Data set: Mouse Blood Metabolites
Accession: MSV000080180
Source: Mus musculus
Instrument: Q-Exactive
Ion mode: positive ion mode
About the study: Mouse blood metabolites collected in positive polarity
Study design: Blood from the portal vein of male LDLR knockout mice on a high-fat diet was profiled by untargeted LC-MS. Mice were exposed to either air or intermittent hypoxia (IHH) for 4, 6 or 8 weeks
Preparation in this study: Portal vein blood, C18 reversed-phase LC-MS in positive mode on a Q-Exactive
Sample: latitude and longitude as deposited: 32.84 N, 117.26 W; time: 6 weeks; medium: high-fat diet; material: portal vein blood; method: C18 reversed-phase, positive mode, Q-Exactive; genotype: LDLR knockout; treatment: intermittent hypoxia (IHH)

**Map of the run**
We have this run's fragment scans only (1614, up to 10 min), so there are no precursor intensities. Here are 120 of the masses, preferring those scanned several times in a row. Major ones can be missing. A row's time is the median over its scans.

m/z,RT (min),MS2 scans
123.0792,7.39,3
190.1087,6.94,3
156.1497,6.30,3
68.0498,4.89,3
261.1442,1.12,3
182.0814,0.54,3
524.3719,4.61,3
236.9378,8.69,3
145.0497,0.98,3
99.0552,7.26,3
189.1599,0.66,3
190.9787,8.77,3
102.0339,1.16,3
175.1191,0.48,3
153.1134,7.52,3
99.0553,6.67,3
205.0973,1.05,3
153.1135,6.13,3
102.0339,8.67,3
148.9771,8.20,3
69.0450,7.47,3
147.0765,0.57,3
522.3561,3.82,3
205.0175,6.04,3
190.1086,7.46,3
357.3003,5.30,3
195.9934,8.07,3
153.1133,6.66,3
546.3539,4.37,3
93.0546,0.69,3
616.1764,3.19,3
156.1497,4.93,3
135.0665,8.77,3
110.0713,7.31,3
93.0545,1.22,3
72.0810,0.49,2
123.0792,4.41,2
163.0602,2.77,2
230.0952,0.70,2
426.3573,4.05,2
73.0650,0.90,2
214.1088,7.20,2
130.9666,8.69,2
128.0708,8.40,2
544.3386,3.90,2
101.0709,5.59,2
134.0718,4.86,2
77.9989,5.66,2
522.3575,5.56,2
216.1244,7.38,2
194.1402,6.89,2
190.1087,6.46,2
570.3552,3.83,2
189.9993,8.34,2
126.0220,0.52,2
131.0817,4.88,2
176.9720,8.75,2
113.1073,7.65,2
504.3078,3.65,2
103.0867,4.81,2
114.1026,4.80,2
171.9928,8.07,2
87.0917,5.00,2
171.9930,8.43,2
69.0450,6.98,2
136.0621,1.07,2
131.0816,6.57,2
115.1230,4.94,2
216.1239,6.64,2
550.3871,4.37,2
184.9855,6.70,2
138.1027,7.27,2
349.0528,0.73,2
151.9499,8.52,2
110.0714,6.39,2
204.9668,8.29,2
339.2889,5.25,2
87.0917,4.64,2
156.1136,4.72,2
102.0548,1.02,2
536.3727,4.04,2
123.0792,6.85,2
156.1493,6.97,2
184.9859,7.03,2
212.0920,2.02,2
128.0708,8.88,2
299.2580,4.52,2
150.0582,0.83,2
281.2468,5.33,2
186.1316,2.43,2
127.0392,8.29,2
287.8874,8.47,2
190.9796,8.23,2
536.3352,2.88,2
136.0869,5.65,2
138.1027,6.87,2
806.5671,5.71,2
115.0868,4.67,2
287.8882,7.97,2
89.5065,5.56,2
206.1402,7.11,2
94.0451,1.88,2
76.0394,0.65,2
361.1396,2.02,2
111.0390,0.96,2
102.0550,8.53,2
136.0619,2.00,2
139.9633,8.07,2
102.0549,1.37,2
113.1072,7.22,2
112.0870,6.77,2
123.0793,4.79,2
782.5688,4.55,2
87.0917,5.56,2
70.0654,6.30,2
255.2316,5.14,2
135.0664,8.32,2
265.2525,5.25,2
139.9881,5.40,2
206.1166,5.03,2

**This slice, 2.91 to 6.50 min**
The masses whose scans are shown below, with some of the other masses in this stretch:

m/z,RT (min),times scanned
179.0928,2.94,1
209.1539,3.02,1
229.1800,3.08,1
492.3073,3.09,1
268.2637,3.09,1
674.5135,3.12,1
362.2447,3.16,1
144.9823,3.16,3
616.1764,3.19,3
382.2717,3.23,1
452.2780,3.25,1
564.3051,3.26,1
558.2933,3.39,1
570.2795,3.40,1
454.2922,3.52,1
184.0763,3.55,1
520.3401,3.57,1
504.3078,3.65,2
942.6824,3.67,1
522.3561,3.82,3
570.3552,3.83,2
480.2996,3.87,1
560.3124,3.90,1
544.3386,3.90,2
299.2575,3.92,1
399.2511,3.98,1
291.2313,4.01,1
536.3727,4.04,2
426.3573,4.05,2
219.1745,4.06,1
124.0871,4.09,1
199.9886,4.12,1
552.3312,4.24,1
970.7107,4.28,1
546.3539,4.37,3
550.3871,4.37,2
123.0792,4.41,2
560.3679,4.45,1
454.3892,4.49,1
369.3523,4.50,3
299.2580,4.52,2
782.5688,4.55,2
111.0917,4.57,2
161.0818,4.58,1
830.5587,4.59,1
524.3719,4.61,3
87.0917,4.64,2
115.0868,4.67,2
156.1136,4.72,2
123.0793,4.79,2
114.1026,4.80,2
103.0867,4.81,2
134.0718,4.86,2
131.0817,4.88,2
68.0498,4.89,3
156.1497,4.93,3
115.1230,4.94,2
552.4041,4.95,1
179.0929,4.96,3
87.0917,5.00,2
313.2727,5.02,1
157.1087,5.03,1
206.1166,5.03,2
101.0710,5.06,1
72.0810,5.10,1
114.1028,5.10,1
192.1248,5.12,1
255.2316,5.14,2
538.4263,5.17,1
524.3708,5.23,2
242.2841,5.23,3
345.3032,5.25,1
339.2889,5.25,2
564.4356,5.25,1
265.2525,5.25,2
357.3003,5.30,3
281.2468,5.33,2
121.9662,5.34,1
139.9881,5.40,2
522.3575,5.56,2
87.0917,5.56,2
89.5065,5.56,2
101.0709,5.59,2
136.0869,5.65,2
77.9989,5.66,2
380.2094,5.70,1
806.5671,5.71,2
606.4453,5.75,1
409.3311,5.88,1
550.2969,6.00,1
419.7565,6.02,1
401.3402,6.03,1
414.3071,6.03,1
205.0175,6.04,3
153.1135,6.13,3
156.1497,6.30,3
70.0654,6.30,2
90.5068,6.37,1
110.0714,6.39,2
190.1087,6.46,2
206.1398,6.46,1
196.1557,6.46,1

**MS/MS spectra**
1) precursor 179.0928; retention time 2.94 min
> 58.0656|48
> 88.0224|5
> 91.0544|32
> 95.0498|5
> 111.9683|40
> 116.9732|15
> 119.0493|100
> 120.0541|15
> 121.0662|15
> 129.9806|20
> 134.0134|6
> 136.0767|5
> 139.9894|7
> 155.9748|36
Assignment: The ion is C8H11N4O+. A better scan would help confirm this.

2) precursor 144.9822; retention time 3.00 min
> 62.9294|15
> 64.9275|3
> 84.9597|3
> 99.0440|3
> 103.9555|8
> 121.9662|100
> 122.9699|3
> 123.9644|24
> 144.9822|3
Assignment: Reads as inorganic or metal-containing ion. Confidence 0.80.

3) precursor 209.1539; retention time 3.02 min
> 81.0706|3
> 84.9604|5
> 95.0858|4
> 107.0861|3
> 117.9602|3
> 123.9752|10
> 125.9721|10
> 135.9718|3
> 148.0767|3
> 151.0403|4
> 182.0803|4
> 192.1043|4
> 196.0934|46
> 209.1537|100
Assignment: Ion formula probably C13H21O2+. A better scan would help confirm this.

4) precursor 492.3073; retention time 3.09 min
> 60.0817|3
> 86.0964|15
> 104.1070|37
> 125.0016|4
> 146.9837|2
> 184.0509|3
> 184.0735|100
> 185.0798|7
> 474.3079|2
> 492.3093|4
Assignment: Tentatively the lipid LPC 16:2 (C24H46NO7P, [M+H]+). Confidence 0.66.

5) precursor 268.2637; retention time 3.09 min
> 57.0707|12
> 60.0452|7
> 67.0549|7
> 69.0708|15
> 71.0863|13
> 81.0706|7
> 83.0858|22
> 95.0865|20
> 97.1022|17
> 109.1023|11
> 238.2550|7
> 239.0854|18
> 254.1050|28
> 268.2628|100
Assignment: Fragments: 97.1022 C7H13+, 95.0865 C7H11+, 83.0858 C6H11+, 71.0863 C5H11+, 69.0708 C5H9+, 57.0707 C4H9+. The ion is C17H34NO+. Confidence 0.99.

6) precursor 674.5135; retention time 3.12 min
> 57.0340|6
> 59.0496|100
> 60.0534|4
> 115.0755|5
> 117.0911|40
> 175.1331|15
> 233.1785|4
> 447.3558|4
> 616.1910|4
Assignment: Low-mass fragments fit 59.0496 C3H7O+, 57.0340 C3H5O+. Candidate ion formulas, none certain: C37H73NO7P+ 0.48. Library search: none.

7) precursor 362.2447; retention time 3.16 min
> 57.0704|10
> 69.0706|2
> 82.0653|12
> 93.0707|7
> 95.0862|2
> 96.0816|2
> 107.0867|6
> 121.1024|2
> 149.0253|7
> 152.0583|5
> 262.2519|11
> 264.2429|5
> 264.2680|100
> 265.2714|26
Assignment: Mass differences fit H3PO4 to 264.2680. Probably SPBP 18:1;O2, C18H38NO5P, as [M+H-H2O]+. Confidence 0.78.

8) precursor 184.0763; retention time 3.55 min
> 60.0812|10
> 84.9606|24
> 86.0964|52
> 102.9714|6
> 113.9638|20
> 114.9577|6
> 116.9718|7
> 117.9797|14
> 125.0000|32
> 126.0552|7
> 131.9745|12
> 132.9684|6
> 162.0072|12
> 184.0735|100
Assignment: The ion is C5H15NO4P+.

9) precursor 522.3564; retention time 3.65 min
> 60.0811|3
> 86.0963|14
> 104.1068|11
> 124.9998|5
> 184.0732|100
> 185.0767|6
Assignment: [M+H]+ of LPC 18:1, C26H52NO7P (rule-based lipid annotation).

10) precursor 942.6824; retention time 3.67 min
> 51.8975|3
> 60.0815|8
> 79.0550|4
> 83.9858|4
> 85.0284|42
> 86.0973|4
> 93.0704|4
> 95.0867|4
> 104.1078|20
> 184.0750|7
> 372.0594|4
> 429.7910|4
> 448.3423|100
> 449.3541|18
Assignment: Low-mass fragments fit 104.1078 C5H14NO+, 85.0284 C4H5O2+, 60.0815 C3H10N+. Often a marker: 104.1078 (choline), 85.0284 (the acylcarnitine marker); isomers are possible. Formula: undetermined. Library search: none.

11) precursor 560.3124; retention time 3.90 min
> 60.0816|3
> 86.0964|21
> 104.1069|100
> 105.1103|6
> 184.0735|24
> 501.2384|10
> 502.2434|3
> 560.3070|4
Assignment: This mass peaks at the same time as that of scan 9, and the two masses fit one molecule, C26H52NO7P, as [M+H]+ there and [M+K]+ here. Mass differences fit C3H9N to 501.2384. Fragment formulas: 501.2384 C23H43KO7P+, 104.1069 C5H14NO+, 86.0964 C5H12N+. Probably LPC 18:1, C26H52NO7P, as [M+K]+. Confidence 0.87.

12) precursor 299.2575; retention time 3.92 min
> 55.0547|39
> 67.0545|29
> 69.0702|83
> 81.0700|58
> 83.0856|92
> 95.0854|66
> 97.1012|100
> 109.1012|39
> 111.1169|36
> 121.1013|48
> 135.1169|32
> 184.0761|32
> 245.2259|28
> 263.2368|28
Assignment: Mass differences fit 2 H2O to 263.2368, 3 H2O to 245.2259. Low-mass fragments fit 97.1012 C7H13+, 95.0854 C7H11+, 83.0856 C6H11+, 81.0700 C6H9+, 69.0702 C5H9+. Formula: undetermined. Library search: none.

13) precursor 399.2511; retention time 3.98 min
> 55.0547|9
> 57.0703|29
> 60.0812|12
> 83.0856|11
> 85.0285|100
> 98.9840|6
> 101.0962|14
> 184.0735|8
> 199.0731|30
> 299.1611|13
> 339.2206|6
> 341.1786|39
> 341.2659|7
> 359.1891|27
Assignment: Likely Tri(butoxyethyl)phosphate, CCCCOCCOP(=O)(OCCOCCCC)OCCOCCCC (C18H39O7P, [M+H]+). Confidence 0.88. Likely class: Organic phosphoric acids and derivatives. A better scan would help confirm this.
Structure candidates for C18H39O7P [M+H]+, most likely first:
- Tri(butoxyethyl)phosphate, CCCCOCCOP(=O)(OCCOCCCC)OCCOCCCC: 0.88
- not listed: 0.12

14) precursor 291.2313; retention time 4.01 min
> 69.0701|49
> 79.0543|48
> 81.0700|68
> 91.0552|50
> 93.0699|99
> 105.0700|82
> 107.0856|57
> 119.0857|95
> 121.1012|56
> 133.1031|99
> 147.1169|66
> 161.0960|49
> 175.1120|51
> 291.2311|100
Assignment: Assigned product ions: 119.0857 C9H11+, 105.0700 C8H9+, 93.0699 C7H9+, 81.0700 C6H9+. The ion is C19H31O2+. Confidence 1.00.

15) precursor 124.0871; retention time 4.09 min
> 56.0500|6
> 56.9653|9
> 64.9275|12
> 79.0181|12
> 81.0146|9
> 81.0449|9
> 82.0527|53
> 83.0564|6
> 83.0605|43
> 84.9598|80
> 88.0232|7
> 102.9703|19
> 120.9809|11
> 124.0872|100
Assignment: Fragments: 83.0605 C4H7N2+, 81.0449 C4H5N2+, 56.0500 C3H6N+. Ion formula probably C6H10N3+.

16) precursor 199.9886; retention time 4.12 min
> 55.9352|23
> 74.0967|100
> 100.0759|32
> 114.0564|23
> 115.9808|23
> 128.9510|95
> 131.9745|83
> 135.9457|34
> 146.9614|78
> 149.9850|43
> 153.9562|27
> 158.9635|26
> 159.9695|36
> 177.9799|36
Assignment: Reads as inorganic or metal-containing ion. Confidence 0.80.

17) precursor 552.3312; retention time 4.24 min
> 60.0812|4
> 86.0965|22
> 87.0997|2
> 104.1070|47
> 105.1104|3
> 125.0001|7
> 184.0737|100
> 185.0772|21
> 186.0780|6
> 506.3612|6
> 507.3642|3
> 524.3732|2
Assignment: Assigned product ions: 184.0737 C5H15NO4P+, 104.1070 C5H14NO+, 86.0965 C5H12N+. Tentatively the lipid LPC 18:2;O2 (C26H50NO9P, [M+H]+). Confidence 0.89.

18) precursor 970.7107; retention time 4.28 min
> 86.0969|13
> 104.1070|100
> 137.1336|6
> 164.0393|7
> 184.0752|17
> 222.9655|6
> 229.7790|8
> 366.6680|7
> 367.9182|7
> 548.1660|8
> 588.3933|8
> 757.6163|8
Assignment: Low-mass fragments fit 137.1336 C10H17+, 104.1070 C5H14NO+, 86.0969 C5H12N+. Often a marker: 104.1070 (choline); isomers are possible. Formula: undetermined. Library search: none.

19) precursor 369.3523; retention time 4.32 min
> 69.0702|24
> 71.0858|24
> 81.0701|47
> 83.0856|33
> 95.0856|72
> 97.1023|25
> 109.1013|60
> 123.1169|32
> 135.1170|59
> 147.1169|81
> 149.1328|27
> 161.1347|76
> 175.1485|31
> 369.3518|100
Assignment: Peaks explained: 147.1169 C11H15+, 135.1170 C10H15+, 109.1013 C8H13+, 95.0856 C7H11+. Tentatively 5-beta-cholestan-3-beta,6-beta-diol, CC(C)CCCC(C)C1CCC2C3CC(O)C4CC(O)CCC4(C)C3CCC12C or a related isomer (C27H48O2, [M+H-2H2O]+). Confidence 0.67. Likely class: Steroids and steroid derivatives.

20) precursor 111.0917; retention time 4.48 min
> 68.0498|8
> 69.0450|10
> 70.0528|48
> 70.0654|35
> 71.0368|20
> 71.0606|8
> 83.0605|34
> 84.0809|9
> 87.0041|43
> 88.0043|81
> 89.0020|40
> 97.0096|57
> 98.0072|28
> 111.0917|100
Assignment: Mass differences fit HCN to 84.0809, C2H4 to 83.0605, C3H6 to 69.0450. Assigned product ions: 83.0605 C4H7N2+, 70.0654 C4H8N+, 69.0450 C3H5N2+. The ion is C6H11N2+.

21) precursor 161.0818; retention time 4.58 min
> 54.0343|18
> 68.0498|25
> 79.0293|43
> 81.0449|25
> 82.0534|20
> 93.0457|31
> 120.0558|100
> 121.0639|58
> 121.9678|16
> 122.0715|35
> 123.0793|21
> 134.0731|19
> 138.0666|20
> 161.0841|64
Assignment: Candidate ion formulas, none certain: C8H9N4+ 0.81. If right, neutral C8H8N4, [M+H]+. If C8H9N4+: peaks explained: 122.0715 C6H8N3+, 120.0558 C6H6N3+, 79.0293 C4H3N2+. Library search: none.

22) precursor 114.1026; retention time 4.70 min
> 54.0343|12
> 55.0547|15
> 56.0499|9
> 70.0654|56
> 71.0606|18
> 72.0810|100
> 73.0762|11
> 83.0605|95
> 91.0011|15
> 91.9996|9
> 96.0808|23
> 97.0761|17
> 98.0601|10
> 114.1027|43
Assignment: Mass differences fit NH3 to 97.0761, CH5N to 83.0605. Peaks explained: 83.0605 C4H7N2+, 72.0810 C4H10N+, 71.0606 C3H7N2+, 70.0654 C4H8N+. Ion C5H12N3+, likely [M+H]+ of C5H11N3; structure open. Confidence 0.89.

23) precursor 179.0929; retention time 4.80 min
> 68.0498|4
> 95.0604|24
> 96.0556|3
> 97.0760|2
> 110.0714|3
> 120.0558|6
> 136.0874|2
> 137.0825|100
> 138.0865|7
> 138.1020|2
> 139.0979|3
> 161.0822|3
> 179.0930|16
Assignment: Mass differences fit C2H2O to 137.0825. Ion C8H11N4O+, likely [M+H]+ of C8H10N4O; structure open. Confidence 0.84.

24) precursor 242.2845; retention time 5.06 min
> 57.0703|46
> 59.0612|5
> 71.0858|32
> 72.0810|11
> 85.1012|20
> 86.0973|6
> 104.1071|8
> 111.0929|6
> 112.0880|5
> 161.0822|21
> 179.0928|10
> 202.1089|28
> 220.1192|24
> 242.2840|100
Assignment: Fragments: 86.0973 C5H12N+, 85.1012 C6H13+, 72.0810 C4H10N+, 71.0858 C5H11+, 57.0703 C4H9+. The ion is C16H36N+.

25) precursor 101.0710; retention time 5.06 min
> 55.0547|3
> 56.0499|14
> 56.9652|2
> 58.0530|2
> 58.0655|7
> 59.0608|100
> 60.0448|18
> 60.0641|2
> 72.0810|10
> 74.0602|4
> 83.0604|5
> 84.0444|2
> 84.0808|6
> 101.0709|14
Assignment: Mass differences fit C2H2O to 59.0608, CH3NO to 56.0499. Ion C4H9N2O+, likely [M+H]+ of C4H8N2O; structure open. Confidence 0.80. Likely class: Carboxylic acids and derivatives.
Structure candidates for C4H8N2O [M+H]+, most likely first:
- N-(1-aminoethylidene)acetamide, CC(=O)N=C(C)N: 0.10
- N-(methyliminomethyl)acetamide, CN=CNC(C)=O: 0.05
- not listed: 0.85

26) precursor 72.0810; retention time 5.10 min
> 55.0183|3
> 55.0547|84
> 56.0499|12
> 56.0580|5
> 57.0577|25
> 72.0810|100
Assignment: Mass differences fit NH3 to 55.0547. Fragment formulas: 56.0499 C3H6N+, 55.0547 C4H7+. Ion C4H10N+, likely [M+H]+ of C4H9N; structure open. Confidence 0.86.

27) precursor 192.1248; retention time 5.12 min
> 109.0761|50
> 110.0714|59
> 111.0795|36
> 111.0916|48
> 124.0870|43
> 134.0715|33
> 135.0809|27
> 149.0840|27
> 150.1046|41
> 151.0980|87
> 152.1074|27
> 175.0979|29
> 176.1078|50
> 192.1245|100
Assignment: Mass differences fit NH3 to 175.0979. Assigned ions: 151.0980 C7H11N4+, 111.0916 C6H11N2+, 110.0714 C5H8N3+, 109.0761 C6H9N2+. Ion formula probably C9H14N5+. Confidence 0.65.

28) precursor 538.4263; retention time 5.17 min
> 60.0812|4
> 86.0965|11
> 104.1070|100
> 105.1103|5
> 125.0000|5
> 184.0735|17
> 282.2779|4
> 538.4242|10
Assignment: Fragment formulas: 282.2779 C18H36NO+, 184.0735 C5H15NO4P+, 125.0000 C2H6O4P+, 104.1070 C5H14NO+, 86.0965 C5H12N+, 60.0812 C3H10N+. Ion C28H61NO6P+, likely [M+H]+ of C28H60NO6P; structure open. Confidence 0.87. Likely class: Glycerophospholipids.

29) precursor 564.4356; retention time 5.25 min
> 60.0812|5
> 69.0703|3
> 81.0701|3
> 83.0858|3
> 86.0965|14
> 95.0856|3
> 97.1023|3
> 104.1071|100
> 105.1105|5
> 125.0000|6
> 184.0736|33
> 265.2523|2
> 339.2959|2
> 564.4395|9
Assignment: Ion C30H63NO6P+, likely [M+H]+ of C30H62NO6P; structure open. Confidence 0.92. Likely class: Glycerophospholipids.

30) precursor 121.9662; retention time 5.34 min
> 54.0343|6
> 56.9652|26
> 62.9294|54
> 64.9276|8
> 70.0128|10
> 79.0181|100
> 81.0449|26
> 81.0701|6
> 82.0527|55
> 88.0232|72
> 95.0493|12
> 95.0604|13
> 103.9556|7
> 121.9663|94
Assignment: Formula: undetermined. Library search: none.

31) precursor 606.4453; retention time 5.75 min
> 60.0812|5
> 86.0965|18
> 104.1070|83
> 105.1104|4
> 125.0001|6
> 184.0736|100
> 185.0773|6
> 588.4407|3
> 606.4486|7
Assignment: Fragment formulas: 184.0736 C5H15NO4P+, 104.1070 C5H14NO+. Probably LPC 24:1, C32H64NO7P, as [M+H]+. Confidence 0.76.

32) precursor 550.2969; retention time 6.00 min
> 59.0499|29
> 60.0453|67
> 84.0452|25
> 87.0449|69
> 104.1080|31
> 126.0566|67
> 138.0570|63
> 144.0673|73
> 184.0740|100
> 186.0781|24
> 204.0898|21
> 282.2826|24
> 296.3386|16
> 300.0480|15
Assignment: Low-mass fragments fit 104.1080 C5H14NO+, 87.0449 C4H7O2+, 84.0452 C4H6NO+, 60.0453 C2H6NO+, 59.0499 C3H7O+. Often a marker: 104.1080 (choline), 84.0452 (glutamate or glutamine fragment); isomers are possible. Formula: undetermined. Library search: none.

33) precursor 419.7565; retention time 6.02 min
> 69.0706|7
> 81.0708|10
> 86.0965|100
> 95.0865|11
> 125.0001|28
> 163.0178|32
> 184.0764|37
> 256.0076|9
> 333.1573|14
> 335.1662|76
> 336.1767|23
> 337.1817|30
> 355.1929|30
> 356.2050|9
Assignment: Low-mass fragments fit 95.0865 C7H11+, 86.0965 C5H12N+, 81.0708 C6H9+, 69.0706 C5H9+. Often a marker: 86.0965 (leucine or isoleucine immonium); isomers are possible. Formula: undetermined. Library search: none.

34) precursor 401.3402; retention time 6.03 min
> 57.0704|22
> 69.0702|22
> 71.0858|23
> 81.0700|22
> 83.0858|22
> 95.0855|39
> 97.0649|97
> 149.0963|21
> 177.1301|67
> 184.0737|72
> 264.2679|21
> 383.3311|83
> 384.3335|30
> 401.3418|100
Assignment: Mass differences fit H2O to 383.3311. Low-mass fragments fit 95.0855 C7H11+, 83.0858 C6H11+, 71.0858 C5H11+, 69.0702 C5H9+, 57.0704 C4H9+. Formula: undetermined. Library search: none.

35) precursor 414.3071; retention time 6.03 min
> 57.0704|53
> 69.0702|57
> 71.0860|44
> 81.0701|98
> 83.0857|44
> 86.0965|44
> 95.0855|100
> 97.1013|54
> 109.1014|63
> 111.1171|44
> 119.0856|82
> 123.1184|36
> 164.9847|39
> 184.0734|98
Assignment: Low-mass fragments fit 119.0856 C9H11+, 109.1014 C8H13+, 95.0855 C7H11+, 81.0701 C6H9+, 69.0702 C5H9+. Formula: undetermined. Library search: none.

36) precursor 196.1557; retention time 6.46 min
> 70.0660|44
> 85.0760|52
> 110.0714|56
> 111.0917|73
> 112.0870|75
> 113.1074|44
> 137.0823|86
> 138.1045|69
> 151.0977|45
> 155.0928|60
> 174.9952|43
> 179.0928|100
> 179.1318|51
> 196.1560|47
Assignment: Mass differences fit C2H7N to 151.0977, C3H9N to 137.0823. Fragment formulas: 137.0823 C6H9N4+, 112.0870 C5H10N3+, 111.0917 C6H11N2+. Ion formula probably C9H18N5+. Confidence 0.88.

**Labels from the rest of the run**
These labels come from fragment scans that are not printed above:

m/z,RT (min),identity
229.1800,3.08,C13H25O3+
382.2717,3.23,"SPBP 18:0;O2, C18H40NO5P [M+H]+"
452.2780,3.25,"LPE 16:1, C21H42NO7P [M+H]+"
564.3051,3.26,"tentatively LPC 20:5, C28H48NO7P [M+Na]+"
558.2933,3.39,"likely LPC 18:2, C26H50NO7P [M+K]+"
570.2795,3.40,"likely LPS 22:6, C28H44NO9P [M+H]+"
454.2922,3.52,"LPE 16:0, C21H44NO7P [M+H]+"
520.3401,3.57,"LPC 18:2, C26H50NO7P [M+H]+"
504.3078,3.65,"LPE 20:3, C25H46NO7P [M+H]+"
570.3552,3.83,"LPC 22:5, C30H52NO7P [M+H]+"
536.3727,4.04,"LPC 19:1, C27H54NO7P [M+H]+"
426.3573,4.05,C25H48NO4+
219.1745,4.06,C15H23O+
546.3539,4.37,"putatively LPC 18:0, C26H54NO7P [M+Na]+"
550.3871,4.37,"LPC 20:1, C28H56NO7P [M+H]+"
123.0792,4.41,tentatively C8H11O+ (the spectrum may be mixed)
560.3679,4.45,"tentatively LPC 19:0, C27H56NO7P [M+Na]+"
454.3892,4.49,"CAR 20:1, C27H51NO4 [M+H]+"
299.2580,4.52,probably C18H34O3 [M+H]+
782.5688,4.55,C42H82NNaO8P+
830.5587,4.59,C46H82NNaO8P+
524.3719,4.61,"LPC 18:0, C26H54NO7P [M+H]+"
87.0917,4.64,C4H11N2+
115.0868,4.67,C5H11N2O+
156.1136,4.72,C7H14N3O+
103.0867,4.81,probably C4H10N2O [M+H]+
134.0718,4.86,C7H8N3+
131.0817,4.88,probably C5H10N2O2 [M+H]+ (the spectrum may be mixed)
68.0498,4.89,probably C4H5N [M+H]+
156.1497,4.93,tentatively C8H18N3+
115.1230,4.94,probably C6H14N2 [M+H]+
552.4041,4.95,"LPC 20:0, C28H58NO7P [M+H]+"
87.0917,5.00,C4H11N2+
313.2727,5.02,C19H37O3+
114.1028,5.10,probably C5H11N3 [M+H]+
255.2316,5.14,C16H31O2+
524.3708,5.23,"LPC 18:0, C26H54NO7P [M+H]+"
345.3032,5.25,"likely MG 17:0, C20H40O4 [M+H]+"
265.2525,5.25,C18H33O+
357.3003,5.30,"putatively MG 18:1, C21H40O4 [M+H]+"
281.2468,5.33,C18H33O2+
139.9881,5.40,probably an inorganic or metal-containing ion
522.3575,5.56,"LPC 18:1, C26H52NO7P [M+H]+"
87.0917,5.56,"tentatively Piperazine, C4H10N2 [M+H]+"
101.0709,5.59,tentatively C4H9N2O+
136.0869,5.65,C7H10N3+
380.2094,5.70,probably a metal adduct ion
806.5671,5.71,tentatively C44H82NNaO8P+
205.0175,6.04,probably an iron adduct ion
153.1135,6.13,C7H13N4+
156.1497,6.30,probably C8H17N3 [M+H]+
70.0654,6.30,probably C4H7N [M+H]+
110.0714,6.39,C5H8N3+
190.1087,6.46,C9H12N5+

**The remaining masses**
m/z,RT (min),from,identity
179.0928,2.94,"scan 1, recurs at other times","probably C8H11N4O+ (perhaps background, or a peak's tail)"
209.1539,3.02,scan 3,tentatively C13H21O2+
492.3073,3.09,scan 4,"tentatively LPC 16:2, C24H46NO7P [M+H]+"
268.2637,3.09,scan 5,C17H34NO+
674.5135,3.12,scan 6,unlabelled
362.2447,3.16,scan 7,"likely SPBP 18:1;O2, C18H38NO5P [M+H-H2O]+"
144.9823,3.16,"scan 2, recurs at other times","probably an inorganic or metal-containing ion (perhaps background, or a peak's tail)"
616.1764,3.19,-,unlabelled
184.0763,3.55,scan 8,probably C5H15NO4P+
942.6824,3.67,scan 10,unlabelled
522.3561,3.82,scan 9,"LPC 18:1, C26H52NO7P [M+H]+"
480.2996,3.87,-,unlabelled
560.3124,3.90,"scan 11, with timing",probably [M+K]+ of the molecule that gives 522.3561 (LPC 18:1)
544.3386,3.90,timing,probably [M+Na]+ of the molecule that gives 522.3561 (LPC 18:1)
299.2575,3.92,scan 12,unlabelled
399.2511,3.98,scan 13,"likely Tri(butoxyethyl)phosphate, C18H39O7P [M+H]+, usually a lab contaminant"
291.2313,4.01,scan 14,C19H31O2+
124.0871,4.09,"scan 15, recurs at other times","tentatively C6H10N3+ (perhaps background, or a peak's tail)"
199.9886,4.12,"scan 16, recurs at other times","probably an inorganic or metal-containing ion (perhaps background, or a peak's tail)"
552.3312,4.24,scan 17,"tentatively LPC 18:2;O2, C26H50NO9P [M+H]+"
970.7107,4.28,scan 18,unlabelled
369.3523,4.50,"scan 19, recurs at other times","tentatively 5-beta-cholestan-3-beta,6-beta-diol or an isomer, C27H48O2 [M+H-2H2O]+ (perhaps background, or a peak's tail)"
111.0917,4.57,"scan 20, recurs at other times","probably C6H11N2+ (perhaps background, or a peak's tail)"
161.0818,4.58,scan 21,unlabelled
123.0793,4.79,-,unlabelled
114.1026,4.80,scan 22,probably C5H11N3 [M+H]+
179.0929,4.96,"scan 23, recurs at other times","probably C8H10N4O [M+H]+ (perhaps background, or a peak's tail)"
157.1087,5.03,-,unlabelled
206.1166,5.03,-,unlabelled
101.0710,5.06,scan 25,probably C4H8N2O [M+H]+
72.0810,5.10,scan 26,probably C4H9N [M+H]+
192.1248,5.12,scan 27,tentatively C9H14N5+
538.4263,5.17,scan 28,probably C28H60NO6P [M+H]+
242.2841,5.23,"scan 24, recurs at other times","probably C16H36N+ (perhaps background, or a peak's tail)"
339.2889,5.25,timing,probably [M+H-H2O]+ of the molecule that gives 357.3003 (putatively MG 18:1)
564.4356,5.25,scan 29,probably C30H62NO6P [M+H]+
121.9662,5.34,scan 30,unlabelled
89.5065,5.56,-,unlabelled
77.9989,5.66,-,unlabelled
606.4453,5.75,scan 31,"likely LPC 24:1, C32H64NO7P [M+H]+"
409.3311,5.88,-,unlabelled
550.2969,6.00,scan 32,unlabelled
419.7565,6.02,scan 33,unlabelled
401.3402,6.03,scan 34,unlabelled
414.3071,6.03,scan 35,unlabelled
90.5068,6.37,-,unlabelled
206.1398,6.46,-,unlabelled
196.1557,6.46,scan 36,tentatively C9H18N5+

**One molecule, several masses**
- At 3.82 min, 3 masses probably come from one molecule, LPC 18:1 (C26H52NO7P): 522.3561 [M+H]+, 544.3386 [M+Na]+ and 560.3124 [M+K]+.
- At 5.30 min, 2 masses probably come from one molecule, putatively MG 18:1 (C21H40O4): 357.3003 [M+H]+ and 339.2889 [M+H-H2O]+.